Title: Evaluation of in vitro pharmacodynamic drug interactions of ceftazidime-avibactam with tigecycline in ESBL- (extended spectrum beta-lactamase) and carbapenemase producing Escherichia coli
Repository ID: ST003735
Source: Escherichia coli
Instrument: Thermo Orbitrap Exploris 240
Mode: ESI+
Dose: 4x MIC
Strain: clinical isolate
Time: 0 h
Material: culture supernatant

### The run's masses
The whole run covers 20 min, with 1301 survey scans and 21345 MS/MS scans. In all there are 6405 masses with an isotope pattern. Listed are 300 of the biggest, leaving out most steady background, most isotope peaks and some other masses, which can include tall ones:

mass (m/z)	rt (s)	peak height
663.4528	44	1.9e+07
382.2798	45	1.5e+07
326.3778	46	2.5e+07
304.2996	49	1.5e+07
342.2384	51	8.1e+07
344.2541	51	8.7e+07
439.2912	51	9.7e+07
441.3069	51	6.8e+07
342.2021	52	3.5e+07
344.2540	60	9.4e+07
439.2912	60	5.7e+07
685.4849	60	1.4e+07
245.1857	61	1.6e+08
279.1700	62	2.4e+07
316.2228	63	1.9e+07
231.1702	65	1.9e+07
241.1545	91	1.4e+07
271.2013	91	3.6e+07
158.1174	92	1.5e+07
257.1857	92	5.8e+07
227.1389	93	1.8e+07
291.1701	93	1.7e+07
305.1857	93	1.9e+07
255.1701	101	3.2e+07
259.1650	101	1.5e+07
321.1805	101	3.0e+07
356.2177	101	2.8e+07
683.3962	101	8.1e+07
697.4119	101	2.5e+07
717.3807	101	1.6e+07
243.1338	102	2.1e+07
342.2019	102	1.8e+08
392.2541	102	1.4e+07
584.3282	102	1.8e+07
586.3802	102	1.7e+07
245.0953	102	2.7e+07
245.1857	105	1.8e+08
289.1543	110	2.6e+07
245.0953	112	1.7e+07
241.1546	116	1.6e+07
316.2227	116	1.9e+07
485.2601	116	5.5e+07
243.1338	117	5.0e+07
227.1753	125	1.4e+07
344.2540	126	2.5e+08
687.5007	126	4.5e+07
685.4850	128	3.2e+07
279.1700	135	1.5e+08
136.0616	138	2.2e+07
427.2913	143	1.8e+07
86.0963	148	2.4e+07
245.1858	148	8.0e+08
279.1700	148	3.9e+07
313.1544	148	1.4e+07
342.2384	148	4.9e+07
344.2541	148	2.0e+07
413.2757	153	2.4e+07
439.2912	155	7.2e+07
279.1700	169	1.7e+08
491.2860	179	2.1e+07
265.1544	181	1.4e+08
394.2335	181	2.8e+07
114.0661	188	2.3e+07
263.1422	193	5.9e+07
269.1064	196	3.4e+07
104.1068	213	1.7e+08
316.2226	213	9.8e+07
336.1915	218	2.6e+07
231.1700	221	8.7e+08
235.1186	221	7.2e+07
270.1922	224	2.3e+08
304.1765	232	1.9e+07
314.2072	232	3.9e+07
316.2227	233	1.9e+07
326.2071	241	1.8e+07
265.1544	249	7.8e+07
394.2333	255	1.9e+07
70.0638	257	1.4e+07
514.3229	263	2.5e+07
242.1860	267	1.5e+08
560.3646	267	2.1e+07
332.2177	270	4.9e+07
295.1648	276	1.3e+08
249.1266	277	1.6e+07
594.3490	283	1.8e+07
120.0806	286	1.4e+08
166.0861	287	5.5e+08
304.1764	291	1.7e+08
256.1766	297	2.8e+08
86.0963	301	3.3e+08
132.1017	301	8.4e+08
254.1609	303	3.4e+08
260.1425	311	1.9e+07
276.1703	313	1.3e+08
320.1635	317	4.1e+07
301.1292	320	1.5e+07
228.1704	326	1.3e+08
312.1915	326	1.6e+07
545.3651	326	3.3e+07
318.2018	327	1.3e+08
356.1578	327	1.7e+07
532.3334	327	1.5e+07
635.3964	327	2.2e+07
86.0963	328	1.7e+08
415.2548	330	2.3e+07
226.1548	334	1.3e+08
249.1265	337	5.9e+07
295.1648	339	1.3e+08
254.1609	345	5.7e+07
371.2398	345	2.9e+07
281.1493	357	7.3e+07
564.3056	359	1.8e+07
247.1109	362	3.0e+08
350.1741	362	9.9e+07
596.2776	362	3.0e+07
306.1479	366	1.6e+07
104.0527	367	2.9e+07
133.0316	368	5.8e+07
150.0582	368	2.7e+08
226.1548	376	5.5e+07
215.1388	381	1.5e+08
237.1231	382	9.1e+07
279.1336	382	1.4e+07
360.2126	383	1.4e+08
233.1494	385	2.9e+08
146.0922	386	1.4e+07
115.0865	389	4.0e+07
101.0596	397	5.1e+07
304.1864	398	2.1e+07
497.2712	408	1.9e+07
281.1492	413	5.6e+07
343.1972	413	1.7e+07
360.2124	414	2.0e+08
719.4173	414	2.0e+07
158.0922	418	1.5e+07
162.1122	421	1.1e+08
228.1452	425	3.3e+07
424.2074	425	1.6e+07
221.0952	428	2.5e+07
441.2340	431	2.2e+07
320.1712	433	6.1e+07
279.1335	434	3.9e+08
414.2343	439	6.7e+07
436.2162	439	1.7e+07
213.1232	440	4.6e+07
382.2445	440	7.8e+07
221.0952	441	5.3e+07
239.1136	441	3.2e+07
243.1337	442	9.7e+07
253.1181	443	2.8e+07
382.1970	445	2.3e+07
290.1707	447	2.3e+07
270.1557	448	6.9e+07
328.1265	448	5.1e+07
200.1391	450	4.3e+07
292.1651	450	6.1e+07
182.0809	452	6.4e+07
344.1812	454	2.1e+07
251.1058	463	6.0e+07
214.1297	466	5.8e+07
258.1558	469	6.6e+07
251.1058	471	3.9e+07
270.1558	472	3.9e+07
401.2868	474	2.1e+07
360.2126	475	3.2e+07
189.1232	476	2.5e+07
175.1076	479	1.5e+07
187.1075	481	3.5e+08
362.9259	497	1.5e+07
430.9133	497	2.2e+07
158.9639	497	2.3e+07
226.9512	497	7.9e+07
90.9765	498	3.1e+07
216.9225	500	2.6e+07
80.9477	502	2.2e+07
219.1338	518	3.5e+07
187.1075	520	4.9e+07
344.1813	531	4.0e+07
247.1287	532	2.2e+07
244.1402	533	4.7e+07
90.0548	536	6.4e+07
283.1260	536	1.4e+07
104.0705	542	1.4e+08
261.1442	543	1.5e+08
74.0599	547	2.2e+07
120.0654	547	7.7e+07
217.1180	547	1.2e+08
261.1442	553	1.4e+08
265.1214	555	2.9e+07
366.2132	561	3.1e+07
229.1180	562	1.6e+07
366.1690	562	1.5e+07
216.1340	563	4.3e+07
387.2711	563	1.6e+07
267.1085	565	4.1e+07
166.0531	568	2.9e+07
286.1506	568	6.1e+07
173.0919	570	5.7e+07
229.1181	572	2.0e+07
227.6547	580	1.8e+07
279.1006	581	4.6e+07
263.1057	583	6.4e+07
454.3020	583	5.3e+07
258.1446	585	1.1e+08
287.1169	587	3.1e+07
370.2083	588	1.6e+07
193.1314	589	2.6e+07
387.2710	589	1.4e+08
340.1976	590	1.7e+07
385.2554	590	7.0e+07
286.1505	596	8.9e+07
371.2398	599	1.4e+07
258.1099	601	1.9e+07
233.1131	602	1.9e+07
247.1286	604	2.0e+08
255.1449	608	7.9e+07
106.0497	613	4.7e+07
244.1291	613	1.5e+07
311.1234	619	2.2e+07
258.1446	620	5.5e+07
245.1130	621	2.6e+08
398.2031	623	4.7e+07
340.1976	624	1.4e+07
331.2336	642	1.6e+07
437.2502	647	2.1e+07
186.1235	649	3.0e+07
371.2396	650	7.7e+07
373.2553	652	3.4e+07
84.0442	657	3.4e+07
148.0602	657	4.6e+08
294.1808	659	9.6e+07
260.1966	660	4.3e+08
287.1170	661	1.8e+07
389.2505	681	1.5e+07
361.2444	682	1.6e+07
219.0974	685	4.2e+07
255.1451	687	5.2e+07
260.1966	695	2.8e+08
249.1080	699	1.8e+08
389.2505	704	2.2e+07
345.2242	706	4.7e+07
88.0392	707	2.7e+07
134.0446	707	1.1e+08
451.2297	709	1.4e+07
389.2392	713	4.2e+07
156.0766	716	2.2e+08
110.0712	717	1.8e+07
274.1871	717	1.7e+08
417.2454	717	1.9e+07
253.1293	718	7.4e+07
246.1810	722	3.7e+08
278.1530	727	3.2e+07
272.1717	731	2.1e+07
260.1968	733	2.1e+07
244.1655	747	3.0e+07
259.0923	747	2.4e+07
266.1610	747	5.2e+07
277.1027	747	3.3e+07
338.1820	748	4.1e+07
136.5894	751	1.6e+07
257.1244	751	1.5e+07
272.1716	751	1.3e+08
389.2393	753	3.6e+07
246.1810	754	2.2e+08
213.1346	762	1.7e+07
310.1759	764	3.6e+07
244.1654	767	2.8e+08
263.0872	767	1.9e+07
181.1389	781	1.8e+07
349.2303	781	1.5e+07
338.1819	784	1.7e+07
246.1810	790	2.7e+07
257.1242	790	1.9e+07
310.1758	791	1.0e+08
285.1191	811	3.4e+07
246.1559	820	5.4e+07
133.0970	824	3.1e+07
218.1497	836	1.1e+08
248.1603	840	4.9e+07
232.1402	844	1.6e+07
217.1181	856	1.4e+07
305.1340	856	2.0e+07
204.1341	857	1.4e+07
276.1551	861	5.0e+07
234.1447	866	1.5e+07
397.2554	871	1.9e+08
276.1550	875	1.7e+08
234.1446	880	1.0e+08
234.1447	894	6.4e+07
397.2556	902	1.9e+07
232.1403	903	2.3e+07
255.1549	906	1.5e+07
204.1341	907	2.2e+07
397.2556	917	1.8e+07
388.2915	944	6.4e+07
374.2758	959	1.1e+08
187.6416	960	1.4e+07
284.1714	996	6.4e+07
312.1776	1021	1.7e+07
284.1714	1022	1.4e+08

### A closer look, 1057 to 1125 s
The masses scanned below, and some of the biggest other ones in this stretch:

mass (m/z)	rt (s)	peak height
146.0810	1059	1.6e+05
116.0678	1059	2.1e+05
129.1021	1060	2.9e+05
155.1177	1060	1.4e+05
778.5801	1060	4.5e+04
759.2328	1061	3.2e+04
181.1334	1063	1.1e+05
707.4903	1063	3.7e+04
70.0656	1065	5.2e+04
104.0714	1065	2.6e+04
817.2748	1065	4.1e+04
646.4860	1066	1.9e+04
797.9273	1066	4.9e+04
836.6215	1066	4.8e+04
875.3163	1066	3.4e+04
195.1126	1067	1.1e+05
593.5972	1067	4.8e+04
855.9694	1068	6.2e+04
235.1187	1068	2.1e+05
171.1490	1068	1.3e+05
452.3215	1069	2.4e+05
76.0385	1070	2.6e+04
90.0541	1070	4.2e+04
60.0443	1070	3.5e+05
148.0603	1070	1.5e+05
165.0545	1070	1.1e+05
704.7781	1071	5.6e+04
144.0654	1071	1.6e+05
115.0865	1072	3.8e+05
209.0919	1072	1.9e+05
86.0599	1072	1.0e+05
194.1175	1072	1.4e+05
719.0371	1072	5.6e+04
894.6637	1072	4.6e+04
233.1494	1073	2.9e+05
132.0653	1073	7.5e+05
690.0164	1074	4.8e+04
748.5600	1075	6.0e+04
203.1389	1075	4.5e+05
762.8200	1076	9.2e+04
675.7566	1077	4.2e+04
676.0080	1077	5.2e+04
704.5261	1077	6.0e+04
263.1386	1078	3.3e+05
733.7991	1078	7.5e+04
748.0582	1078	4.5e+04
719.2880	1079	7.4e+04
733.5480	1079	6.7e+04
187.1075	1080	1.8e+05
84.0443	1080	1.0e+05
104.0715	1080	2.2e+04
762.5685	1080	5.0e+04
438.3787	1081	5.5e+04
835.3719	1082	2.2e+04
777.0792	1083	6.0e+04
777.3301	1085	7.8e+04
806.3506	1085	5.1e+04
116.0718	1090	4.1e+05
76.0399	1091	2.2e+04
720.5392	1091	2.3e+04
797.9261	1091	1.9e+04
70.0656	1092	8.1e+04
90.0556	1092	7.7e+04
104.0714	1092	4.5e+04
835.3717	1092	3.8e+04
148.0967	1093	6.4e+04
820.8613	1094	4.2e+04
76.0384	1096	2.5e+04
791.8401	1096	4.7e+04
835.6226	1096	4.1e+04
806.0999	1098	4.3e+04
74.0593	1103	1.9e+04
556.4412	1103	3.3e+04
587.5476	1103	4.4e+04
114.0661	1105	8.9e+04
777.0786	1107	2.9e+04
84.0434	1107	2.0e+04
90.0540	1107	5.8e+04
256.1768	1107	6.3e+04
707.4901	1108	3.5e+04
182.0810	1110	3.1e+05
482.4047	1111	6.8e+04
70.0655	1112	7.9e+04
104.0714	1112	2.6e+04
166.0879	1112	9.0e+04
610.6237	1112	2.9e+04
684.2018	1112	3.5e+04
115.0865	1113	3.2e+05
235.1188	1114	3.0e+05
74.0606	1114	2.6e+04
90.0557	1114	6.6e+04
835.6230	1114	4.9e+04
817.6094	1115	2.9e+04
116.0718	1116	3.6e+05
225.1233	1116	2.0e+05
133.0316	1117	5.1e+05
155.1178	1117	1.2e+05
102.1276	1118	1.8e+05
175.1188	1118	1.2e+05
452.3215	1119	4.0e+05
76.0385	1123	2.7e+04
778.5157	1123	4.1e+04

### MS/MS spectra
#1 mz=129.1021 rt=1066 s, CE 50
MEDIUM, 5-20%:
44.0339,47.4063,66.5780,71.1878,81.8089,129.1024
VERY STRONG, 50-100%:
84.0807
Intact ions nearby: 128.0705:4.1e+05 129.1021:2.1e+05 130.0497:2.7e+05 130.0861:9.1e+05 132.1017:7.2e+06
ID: Ion C6H13N2O+, likely [M+H]+ of C6H12N2O; structure open. Class: Carboxylic acids and derivatives. A better scan would help confirm this.
Peaks: 129.1024 precursor; 84.0807 C5H10N+
Ranked candidates for C6H12N2O [M+H]+: NC1CCCCNC1=O: 0.31; something else: 0.69

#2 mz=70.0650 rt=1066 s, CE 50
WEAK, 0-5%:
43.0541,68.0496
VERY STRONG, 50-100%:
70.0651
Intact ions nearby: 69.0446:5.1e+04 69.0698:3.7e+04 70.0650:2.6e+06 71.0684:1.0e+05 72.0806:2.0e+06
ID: Composition C4H8N+; not identified further.
Peaks: 70.0651 precursor; 43.0541 C3H7+

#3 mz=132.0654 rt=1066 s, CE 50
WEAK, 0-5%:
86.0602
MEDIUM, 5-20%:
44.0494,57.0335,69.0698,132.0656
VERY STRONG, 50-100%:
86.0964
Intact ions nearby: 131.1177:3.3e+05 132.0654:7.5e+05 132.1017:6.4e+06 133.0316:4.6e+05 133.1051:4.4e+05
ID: Composition C5H10NO3+; not identified further. Much of the strong signal is not assigned to this ion. The spectrum may be mixed.

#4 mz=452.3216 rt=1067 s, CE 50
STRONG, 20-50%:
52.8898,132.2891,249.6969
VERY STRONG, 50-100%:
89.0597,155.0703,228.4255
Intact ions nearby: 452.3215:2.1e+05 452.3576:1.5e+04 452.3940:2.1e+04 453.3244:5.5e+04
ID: Composition C22H46NO8+; not identified further. A better scan would help confirm this. Much of the strong signal is not assigned to this ion.

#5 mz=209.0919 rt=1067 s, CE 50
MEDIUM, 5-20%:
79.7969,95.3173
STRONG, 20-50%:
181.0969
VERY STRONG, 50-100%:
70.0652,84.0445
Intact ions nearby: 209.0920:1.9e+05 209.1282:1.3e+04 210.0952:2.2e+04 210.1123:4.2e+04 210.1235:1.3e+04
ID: Composition C10H13N2O3+; not identified further. Class: Carboxylic acids and derivatives.
Peaks: 181.0969 C9H13N2O2+; 84.0445 C4H6NO+; 70.0652 C4H8N+
Ranked candidates: 1,7-diazatricyclo[7.3.0.03,7]dodecane-2,6,8-trione, O=C1C2CCC(=O)N2C(=O)C2CCCN12 as [M+H]+: 0.21; Cyclo(Pro-Glu), O=C(O)CCC1NC(=O)C2CCCN2C1=O as [M+H-H2O]+: 0.10; PyroGlu-Pro, O=C1CCC(C(=O)N2CCCC2C(=O)O)N1 as [M+H-H2O]+: 0.06; something else: 0.63

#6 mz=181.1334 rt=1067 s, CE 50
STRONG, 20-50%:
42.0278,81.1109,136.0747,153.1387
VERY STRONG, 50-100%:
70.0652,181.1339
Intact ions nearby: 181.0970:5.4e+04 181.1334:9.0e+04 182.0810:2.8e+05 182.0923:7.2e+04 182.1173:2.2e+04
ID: Ion C10H17N2O+, likely [M+H]+ of C10H16N2O; structure open.
Peaks: 181.1339 precursor; 153.1387 C9H17N2+; 136.0747 C8H10NO+; 70.0652 C4H8N+
Ranked candidates for C10H16N2O [M+H]+: 2-(3,4-dihydro-2H-pyrrol-4-yl)piperidine-1-carbaldehyde, O=CN1CCCCC1C1C=NCC1: 0.28; Smipine, O=CN1CCCCC1C1=NCCC1: 0.08; something else: 0.64

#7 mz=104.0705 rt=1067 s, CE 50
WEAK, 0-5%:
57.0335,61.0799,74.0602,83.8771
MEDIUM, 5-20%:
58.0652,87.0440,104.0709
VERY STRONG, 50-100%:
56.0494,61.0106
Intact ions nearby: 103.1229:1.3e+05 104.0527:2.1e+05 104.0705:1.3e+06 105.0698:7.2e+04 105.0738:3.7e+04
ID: Ion C4H10NO2+, likely [M+H]+ of C4H9NO2; structure open.
Peaks: 104.0709 precursor; 87.0440 C4H7O2+; 74.0602 C3H8NO+; 58.0652 C3H8N+; 57.0335 C3H5O+; 56.0494 C3H6N+
Ranked candidates for C4H9NO2 [M+H]+: (3-aminooxetan-3-yl)methanol, NC1(CO)COC1: 0.11; something else: 0.89

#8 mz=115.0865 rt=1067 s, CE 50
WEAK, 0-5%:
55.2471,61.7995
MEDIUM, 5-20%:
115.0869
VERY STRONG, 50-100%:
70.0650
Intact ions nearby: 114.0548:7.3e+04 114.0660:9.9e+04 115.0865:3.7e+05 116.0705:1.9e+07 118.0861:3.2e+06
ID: Composition C5H11N2O+; not identified further. Class: Carboxylic acids and derivatives. A better scan would help confirm this.
Peaks: 115.0869 precursor; 70.0650 C4H8N+

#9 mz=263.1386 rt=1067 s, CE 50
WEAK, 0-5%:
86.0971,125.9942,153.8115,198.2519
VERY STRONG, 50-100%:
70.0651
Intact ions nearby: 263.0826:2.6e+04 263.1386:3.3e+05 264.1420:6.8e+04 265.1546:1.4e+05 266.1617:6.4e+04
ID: Tentative composition C14H19N2O3+.
Peaks: 86.0971 C5H12N+; 70.0651 C4H8N+
Ranked candidates for C14H18N2O3 [M+H]+: Prolylyphenylalanine, O=C(O)C(Cc1ccccc1)NC(=O)C1CCCN1: 0.28; something else: 0.72

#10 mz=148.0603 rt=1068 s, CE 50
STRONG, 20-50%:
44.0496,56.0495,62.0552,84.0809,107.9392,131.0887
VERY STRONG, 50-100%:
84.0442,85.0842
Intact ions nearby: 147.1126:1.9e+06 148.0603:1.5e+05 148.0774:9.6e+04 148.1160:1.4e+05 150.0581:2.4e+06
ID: [M+H]+ of C5H9NO4, probably glutamic acid, NC(CCC(=O)O)C(=O)O. The spectrum may be mixed.

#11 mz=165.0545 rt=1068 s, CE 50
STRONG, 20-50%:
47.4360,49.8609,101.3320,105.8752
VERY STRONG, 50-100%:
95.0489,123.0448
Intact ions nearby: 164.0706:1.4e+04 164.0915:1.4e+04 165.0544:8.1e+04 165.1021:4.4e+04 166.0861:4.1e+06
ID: Composition C9H9O3+; not identified further. A better scan would help confirm this.
Peaks: 123.0448 C7H7O2+; 95.0489 C6H7O+

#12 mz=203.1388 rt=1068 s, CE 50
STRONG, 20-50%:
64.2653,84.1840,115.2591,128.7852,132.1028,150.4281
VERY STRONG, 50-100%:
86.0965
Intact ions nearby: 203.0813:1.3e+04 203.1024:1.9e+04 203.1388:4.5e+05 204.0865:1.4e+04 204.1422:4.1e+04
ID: Ion C9H19N2O3+, likely [M+H]+ of C9H18N2O3; structure open. Much of the strong signal is not assigned to this ion.

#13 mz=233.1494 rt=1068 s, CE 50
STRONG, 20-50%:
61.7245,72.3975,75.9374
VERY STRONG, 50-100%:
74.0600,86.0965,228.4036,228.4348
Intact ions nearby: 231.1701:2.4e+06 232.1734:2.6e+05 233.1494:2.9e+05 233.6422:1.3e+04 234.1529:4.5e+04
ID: Ion C10H21N2O4+, likely [M+H]+ of C10H20N2O4; structure open. Much of the strong signal is not assigned to this ion.

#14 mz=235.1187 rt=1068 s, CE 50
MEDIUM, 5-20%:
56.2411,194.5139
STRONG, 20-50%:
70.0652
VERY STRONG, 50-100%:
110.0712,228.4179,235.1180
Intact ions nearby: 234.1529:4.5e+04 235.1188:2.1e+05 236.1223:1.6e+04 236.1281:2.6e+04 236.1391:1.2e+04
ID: [M+H]+ of C11H14N4O2, probably Cyclo(his-pro), O=C1C(Cc2cnc[nH]2)N=C(O)C2CCCN12. Class: Carboxylic acids and derivatives.
Peaks: 235.1180 precursor; 110.0712 C5H8N3+ histidine immonium; 70.0652 C4H8N+ pyrrolinium (proline/pyrrolidine immonium)
Ranked candidates: Cyclo(his-pro), O=C1C(Cc2cnc[nH]2)N=C(O)C2CCCN12 as [M+H]+: 0.88; Pro-His, O=C(O)C(Cc1cnc[nH]1)NC(=O)C1CCCN1 as [M+H-H2O]+: 0.05; something else: 0.07

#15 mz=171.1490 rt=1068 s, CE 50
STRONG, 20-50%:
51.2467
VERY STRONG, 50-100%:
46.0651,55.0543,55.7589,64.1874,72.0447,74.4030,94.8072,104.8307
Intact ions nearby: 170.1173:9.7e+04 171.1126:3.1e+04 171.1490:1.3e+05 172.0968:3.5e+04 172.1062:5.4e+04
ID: Ion C9H19N2O+, likely [M+H]+ of C9H18N2O; structure open. Much of the strong signal is not assigned to this ion.

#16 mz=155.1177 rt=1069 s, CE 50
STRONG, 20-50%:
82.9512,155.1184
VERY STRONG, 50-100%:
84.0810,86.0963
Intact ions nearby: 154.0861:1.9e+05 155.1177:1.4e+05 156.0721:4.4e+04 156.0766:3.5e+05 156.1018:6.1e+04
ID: Ion C8H15N2O+, likely [M+H]+ of C8H14N2O; structure open.
Peaks: 155.1184 precursor; 86.0963 C5H12N+; 84.0810 C5H10N+

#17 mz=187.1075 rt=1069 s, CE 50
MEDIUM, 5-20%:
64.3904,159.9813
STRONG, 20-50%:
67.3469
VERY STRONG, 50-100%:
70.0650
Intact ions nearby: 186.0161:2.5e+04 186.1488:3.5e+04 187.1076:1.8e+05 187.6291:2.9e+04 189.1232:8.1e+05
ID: Ion C8H15N2O3+, likely [M+H]+ of C8H14N2O3; structure open. Class: Carboxylic acids and derivatives. A better scan would help confirm this.
Peaks: 70.0650 C4H8N+
Ranked candidates for C8H14N2O3 [M+H]+: Alanyl-proline, CC(N)C(=O)N1CCCC1C(=O)O: 0.31; Methyl prolylglycinate, COC(=O)CNC(=O)C1CCCN1: 0.04; something else: 0.65

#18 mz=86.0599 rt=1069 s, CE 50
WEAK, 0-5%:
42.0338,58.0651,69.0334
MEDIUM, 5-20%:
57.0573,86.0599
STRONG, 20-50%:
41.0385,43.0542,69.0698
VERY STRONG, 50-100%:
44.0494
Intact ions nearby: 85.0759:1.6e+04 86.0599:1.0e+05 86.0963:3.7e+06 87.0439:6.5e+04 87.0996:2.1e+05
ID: Ion C4H8NO+, likely [M+H]+ of C4H7NO; structure open. The spectrum may be mixed.
Peaks: 86.0599 precursor; 69.0334 C4H5O+; 44.0494 C2H6N+; 43.0542 C3H7+; 42.0338 C2H4N+; 41.0385 C3H5+
Ranked candidates for C4H7NO [M+H]+: pyrrolidin-3-one, O=C1CCNC1: 0.10; 2-methylazetidin-3-one, CC1NCC1=O: 0.03; something else: 0.87

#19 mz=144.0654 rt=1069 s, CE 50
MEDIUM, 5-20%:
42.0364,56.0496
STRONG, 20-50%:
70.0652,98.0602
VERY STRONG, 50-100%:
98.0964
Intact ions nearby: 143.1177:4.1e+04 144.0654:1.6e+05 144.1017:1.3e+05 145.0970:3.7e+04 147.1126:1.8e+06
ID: Ion C6H10NO3+, likely [M+H]+ of C6H9NO3; structure open. The spectrum may be mixed.

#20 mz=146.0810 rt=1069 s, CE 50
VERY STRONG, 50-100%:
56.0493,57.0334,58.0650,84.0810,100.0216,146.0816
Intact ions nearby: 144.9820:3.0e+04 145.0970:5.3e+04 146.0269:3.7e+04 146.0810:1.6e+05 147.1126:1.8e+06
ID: Tentative composition C6H12NO3+.
Peaks: 146.0816 precursor; 84.0810 C5H10N+; 58.0650 C3H8N+; 57.0334 C3H5O+; 56.0493 C3H6N+

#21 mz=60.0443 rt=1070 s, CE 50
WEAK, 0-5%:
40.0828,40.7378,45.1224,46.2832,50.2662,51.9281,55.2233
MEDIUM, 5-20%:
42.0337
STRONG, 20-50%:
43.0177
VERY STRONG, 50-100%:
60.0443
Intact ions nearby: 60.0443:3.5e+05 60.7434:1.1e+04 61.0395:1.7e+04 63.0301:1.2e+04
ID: Ion C2H6NO+, likely [M+H]+ of C2H5NO; structure open.
Peaks: 60.0443 precursor; 43.0177 C2H3O+; 42.0337 C2H4N+
Ranked candidates for C2H5NO [M+H]+: N-Methylformamide, CNC=O: 0.32; Aminoacetaldehyde, NCC=O: 0.03; something else: 0.65

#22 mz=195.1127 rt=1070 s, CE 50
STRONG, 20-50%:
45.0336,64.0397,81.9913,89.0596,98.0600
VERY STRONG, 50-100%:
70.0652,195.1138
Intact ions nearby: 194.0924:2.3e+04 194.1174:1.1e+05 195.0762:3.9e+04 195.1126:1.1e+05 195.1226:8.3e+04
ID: Tentatively O=C1C2CCCN2C(=O)C2CCCN12 or a related isomer (C10H14N2O2, [M+H]+). The spectrum may be mixed.
Peaks: 195.1138 precursor; 98.0600 C5H8NO+; 70.0652 C4H8N+; 64.0397 CH6NO2+; 45.0336 C2H5O+
Ranked candidates for C10H14N2O2 [M+H]+: O=C1C2CCCN2C(=O)C2CCCN12: 0.27; C=CCC1NC(=O)C2CCCN2C1=O: 0.05; something else: 0.68

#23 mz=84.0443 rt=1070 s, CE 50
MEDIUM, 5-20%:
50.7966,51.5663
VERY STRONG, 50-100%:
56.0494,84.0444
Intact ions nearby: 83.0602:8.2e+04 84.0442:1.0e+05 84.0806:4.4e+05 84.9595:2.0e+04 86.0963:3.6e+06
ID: Ion C4H6NO+, likely [M+H]+ of C4H5NO; structure open. A better scan would help confirm this. The spectrum may be mixed.
Peaks: 84.0444 precursor; 56.0494 C3H6N+

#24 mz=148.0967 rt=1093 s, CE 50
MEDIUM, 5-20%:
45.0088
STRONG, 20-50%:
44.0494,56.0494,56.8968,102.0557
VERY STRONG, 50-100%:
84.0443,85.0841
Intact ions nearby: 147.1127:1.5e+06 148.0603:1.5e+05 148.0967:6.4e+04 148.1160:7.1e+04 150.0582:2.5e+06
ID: Composition C6H14NO3+; not identified further. A better scan would help confirm this. The spectrum may be mixed.
Peaks: 102.0557 C4H8NO2+; 84.0443 C4H6NO+; 56.0494 C3H6N+; 44.0494 C2H6N+

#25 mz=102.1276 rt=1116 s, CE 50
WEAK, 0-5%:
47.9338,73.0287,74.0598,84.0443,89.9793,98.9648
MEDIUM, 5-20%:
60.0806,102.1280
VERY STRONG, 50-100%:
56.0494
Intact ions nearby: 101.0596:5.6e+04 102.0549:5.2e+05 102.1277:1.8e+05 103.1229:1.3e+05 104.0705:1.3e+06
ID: Composition C6H16N+; not identified further. The spectrum may be mixed.

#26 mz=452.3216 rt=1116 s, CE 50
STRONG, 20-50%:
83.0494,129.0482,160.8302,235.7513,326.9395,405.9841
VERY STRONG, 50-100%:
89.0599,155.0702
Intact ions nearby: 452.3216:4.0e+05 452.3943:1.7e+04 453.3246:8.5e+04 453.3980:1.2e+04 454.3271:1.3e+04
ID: Tentatively Bis[2-(2-butoxyethoxy)ethyl] hexandioate, CCCCOCCOCCOC(=O)CCCCC(=O)OCCOCCOCCCC or a related isomer (C22H42O8, [M+NH4]+).
Peaks: 155.0702 C8H11O3+; 89.0599 C4H9O2+; 83.0494 C5H7O+
Ranked candidates for C22H42O8 [M+NH4]+: Bis[2-(2-butoxyethoxy)ethyl] hexandioate, CCCCOCCOCCOC(=O)CCCCC(=O)OCCOCCOCCCC: 0.27; something else: 0.73

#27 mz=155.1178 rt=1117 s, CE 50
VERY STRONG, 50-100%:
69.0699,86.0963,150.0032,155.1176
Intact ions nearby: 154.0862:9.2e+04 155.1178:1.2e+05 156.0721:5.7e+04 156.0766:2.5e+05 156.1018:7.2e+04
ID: Ion C8H15N2O+, likely [M+H]+ of C8H14N2O; structure open.
Peaks: 155.1176 precursor; 86.0963 C5H12N+; 69.0699 C5H9+

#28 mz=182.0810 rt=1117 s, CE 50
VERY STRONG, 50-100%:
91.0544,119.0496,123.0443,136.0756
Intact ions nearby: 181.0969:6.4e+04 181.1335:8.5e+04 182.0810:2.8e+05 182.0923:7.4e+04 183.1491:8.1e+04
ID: Tentatively Tyrosine, NC(Cc1ccc(O)cc1)C(=O)O or a related isomer (C9H11NO3, [M+H]+).
Peaks: 136.0756 C8H10NO+; 123.0443 C7H7O2+; 119.0496 C8H7O+; 91.0544 C7H7+
Ranked candidates for C9H11NO3 [M+H]+: Tyrosine, NC(Cc1ccc(O)cc1)C(=O)O: 0.43; 3-Hydroxyphenylalanine, NC(Cc1cccc(O)c1)C(=O)O: 0.05; o-Tyrosine, NC(Cc1ccccc1O)C(=O)O: 0.03; something else: 0.49

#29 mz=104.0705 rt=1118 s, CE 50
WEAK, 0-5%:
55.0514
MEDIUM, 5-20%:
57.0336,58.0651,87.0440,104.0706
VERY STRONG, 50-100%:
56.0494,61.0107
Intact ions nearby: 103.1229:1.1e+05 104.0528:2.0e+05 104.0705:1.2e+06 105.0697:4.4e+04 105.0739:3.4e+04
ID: Ion C4H10NO2+, likely [M+H]+ of C4H9NO2; structure open.
Peaks: 104.0706 precursor; 87.0440 C4H7O2+; 58.0651 C3H8N+; 57.0336 C3H5O+; 56.0494 C3H6N+
Ranked candidates for C4H9NO2 [M+H]+: (3-aminooxetan-3-yl)methanol, NC1(CO)COC1: 0.11; something else: 0.89

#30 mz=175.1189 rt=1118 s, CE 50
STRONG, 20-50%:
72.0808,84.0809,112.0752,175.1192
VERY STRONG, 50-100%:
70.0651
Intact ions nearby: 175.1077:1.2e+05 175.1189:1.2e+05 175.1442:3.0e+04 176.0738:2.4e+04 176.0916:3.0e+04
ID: [M+H]+ of C6H14N4O2, probably Arginine, NC(N)=NCCCC(N)C(=O)O. Class: Carboxylic acids and derivatives. The spectrum may be mixed.
Peaks: 175.1192 precursor; 84.0809 C5H10N+; 72.0808 C4H10N+; 70.0651 C4H8N+
Ranked candidates for C6H14N4O2 [M+H]+: Arginine, NC(N)=NCCCC(N)C(=O)O: 0.74; something else: 0.26

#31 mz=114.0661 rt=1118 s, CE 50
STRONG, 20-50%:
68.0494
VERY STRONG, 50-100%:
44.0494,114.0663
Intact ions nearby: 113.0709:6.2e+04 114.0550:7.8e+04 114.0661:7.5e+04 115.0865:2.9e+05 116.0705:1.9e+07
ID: Tentatively Creatinine, CN1CC(=O)NC1=N (C4H7N3O, [M+H]+). The spectrum may be mixed.
Peaks: 114.0663 precursor; 44.0494 C2H6N+
Ranked candidates for C4H7N3O [M+H]+: Creatinine, CN1CC(=O)NC1=N: 0.51; something else: 0.49

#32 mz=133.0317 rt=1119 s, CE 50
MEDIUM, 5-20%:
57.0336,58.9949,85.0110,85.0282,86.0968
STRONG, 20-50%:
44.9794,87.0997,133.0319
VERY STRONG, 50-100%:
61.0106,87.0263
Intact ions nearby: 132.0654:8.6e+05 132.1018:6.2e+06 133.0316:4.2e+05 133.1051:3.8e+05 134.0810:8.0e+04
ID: Ion C5H9O2S+, likely [M+H]+ of C5H8O2S; structure open. The spectrum may be mixed.
Peaks: 133.0319 precursor; 87.0263 C4H7S+; 85.0282 C4H5O2+; 85.0110 C4H5S+; 61.0106 C2H5S+; 58.9949 C2H3S+; 57.0336 C3H5O+; 44.9794 CHS+
Ranked candidates for C5H8O2S [M+H]+: 3-methylsulfanyloxolan-2-one, CSC1CCOC1=O: 0.19; something else: 0.81

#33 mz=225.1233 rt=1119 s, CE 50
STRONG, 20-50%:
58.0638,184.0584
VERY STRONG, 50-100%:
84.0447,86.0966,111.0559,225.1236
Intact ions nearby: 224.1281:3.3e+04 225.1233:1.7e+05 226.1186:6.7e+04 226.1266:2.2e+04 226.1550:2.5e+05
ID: Tentative composition C11H17N2O3+.
Peaks: 225.1236 precursor; 111.0559 C5H7N2O+; 86.0966 C5H12N+; 84.0447 C4H6NO+
Ranked candidates for C11H16N2O3 [M+H]+: 2-ethyl-2-(4-methyl-6-oxopyrimidin-1-yl)butanoic acid, CCC(CC)(C(=O)O)n1cnc(C)cc1=O: 0.10; something else: 0.90

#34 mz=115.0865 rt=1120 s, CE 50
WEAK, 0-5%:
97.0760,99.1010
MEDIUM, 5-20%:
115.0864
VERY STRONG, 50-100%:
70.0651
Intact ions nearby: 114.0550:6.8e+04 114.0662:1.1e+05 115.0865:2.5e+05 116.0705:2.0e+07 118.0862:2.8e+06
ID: Composition C5H11N2O+; not identified further. Class: Carboxylic acids and derivatives.
Peaks: 115.0864 precursor; 70.0651 C4H8N+

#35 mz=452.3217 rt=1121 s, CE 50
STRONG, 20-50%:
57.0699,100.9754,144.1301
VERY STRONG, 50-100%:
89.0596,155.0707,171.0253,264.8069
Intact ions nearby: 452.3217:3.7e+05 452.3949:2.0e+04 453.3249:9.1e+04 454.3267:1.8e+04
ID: Tentatively Bis[2-(2-butoxyethoxy)ethyl] hexandioate, CCCCOCCOCCOC(=O)CCCCC(=O)OCCOCCOCCCC (C22H42O8, [M+NH4]+). A better scan would help confirm this.
Peaks: 155.0707 C8H11O3+; 89.0596 C4H9O2+; 57.0699 C4H9+
Ranked candidates for C22H42O8 [M+NH4]+: Bis[2-(2-butoxyethoxy)ethyl] hexandioate, CCCCOCCOCCOC(=O)CCCCC(=O)OCCOCCOCCCC: 0.63; CCCCCCCCCCCC(=O)OCC(O)C1OCC(OCCO)C1OCCO: 0.08; bis[2-(2-butoxyethoxy)ethyl] 2,3-dimethylbutanedioate, CCCCOCCOCCOC(=O)C(C)C(C)C(=O)OCCOCCOCCCC: 0.03; something else: 0.26

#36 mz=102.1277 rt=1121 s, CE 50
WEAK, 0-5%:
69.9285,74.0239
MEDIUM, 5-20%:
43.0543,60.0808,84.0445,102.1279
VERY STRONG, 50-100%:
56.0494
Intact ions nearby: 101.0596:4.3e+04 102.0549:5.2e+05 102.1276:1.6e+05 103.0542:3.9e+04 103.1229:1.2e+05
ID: Composition C6H16N+; not identified further. The spectrum may be mixed.

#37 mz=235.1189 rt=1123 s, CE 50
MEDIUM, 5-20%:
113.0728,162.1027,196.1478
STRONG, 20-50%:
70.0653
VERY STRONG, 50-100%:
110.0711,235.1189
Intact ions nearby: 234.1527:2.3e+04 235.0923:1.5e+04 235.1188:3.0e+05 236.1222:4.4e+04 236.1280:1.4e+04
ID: Tentatively Cyclo(his-pro), O=C1C(Cc2cnc[nH]2)N=C(O)C2CCCN12 (C11H14N4O2, [M+H]+). Class: Carboxylic acids and derivatives.
Peaks: 235.1189 precursor; 162.1027 C9H12N3+; 110.0711 C5H8N3+; 70.0653 C4H8N+
Ranked candidates for C11H14N4O2 [M+H]+: Cyclo(his-pro), O=C1C(Cc2cnc[nH]2)N=C(O)C2CCCN12: 0.63; something else: 0.37

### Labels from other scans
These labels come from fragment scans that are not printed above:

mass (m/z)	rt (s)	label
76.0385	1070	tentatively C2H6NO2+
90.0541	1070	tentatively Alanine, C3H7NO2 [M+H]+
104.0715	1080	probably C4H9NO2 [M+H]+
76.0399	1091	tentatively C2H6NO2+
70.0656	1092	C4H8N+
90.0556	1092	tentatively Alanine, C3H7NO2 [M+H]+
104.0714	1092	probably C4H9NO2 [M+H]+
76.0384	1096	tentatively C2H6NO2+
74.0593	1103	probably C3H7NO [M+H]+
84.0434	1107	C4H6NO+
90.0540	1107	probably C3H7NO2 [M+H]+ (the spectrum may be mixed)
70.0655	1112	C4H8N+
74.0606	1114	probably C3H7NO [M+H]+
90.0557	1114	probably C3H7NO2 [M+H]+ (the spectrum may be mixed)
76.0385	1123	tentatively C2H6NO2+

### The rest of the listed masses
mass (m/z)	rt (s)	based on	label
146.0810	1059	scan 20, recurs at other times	tentatively C6H12NO3+ (perhaps background, or a peak's tail)
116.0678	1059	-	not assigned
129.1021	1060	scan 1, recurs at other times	probably C6H12N2O [M+H]+ (perhaps background, or a peak's tail)
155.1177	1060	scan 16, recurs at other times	probably C8H14N2O [M+H]+ (perhaps background, or a peak's tail)
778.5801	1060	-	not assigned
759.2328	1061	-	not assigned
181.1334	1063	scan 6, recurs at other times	probably C10H16N2O [M+H]+ (perhaps background, or a peak's tail)
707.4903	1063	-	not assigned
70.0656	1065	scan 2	C4H8N+
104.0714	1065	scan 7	probably C4H9NO2 [M+H]+
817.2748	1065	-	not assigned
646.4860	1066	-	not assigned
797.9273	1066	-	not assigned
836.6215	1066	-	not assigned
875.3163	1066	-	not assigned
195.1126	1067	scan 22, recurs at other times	tentatively O=C1C2CCCN2C(=O)C2CCCN12 or an isomer, C10H14N2O2 [M+H]+ (the spectrum may be mixed) (perhaps background, or a peak's tail)
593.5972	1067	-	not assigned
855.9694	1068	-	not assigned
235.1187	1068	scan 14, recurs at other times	likely Cyclo(his-pro), C11H14N4O2 [M+H]+ (perhaps background, or a peak's tail)
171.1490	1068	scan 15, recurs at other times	probably C9H18N2O [M+H]+ (the spectrum may be mixed) (perhaps background, or a peak's tail)
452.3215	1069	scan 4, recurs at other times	probably C22H46NO8+ (the spectrum may be mixed) (perhaps background, or a peak's tail)
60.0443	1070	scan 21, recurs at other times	probably C2H5NO [M+H]+ (perhaps background, or a peak's tail)
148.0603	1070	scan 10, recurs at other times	likely glutamic acid, C5H9NO4 [M+H]+ (the spectrum may be mixed) (perhaps background, or a peak's tail)
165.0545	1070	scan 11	probably C9H9O3+
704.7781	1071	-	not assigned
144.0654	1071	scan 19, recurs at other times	probably C6H9NO3 [M+H]+ (the spectrum may be mixed) (perhaps background, or a peak's tail)
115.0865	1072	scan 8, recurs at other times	probably C5H11N2O+ (perhaps background, or a peak's tail)
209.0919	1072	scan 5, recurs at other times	C10H13N2O3+ (perhaps background, or a peak's tail)
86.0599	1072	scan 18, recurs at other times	probably C4H7NO [M+H]+ (the spectrum may be mixed) (perhaps background, or a peak's tail)
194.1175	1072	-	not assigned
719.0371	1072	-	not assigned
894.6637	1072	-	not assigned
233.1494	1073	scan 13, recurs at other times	probably C10H20N2O4 [M+H]+ (the spectrum may be mixed) (perhaps background, or a peak's tail)
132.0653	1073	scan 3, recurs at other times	probably C5H10NO3+ (the spectrum may be mixed) (perhaps background, or a peak's tail)
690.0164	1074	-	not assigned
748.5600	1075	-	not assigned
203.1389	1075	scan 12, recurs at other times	probably C9H18N2O3 [M+H]+ (the spectrum may be mixed) (perhaps background, or a peak's tail)
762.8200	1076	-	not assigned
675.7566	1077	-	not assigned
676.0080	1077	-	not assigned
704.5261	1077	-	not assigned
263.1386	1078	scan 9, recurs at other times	tentatively C14H19N2O3+ (perhaps background, or a peak's tail)
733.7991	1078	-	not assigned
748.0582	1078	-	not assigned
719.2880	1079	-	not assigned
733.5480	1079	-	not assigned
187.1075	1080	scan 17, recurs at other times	probably C8H14N2O3 [M+H]+ (perhaps background, or a peak's tail)
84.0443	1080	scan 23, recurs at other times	probably C4H5NO [M+H]+ (the spectrum may be mixed) (perhaps background, or a peak's tail)
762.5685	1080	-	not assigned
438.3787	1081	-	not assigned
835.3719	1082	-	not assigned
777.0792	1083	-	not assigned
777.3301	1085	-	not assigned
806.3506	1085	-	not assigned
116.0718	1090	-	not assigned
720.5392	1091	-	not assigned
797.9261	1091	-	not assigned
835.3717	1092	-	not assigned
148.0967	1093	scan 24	probably C6H14NO3+ (the spectrum may be mixed)
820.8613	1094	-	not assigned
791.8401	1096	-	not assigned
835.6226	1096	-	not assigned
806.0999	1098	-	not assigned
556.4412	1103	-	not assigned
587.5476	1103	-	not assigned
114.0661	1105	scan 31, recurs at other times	tentatively Creatinine, C4H7N3O [M+H]+ (the spectrum may be mixed) (perhaps background, or a peak's tail)
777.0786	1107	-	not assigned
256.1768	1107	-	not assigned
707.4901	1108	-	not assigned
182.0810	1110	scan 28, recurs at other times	tentatively Tyrosine or an isomer, C9H11NO3 [M+H]+ (perhaps background, or a peak's tail)
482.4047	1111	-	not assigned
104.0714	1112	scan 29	probably C4H9NO2 [M+H]+
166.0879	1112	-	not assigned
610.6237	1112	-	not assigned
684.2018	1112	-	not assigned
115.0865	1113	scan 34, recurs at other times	C5H11N2O+ (perhaps background, or a peak's tail)
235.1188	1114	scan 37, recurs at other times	tentatively Cyclo(his-pro), C11H14N4O2 [M+H]+ (perhaps background, or a peak's tail)
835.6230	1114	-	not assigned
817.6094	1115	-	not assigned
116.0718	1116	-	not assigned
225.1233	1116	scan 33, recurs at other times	tentatively C11H17N2O3+ (perhaps background, or a peak's tail)
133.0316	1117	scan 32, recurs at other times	probably C5H8O2S [M+H]+ (the spectrum may be mixed) (perhaps background, or a peak's tail)
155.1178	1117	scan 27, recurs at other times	probably C8H14N2O [M+H]+ (perhaps background, or a peak's tail)
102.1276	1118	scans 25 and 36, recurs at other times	probably C6H16N+ (the spectrum may be mixed) (perhaps background, or a peak's tail)
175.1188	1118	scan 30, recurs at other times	likely Arginine, C6H14N4O2 [M+H]+ (the spectrum may be mixed) (perhaps background, or a peak's tail)
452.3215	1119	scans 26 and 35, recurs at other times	tentatively Bis[2-(2-butoxyethoxy)ethyl] hexandioate or an isomer, C22H42O8 [M+NH4]+, usually a lab contaminant (perhaps background, or a peak's tail)
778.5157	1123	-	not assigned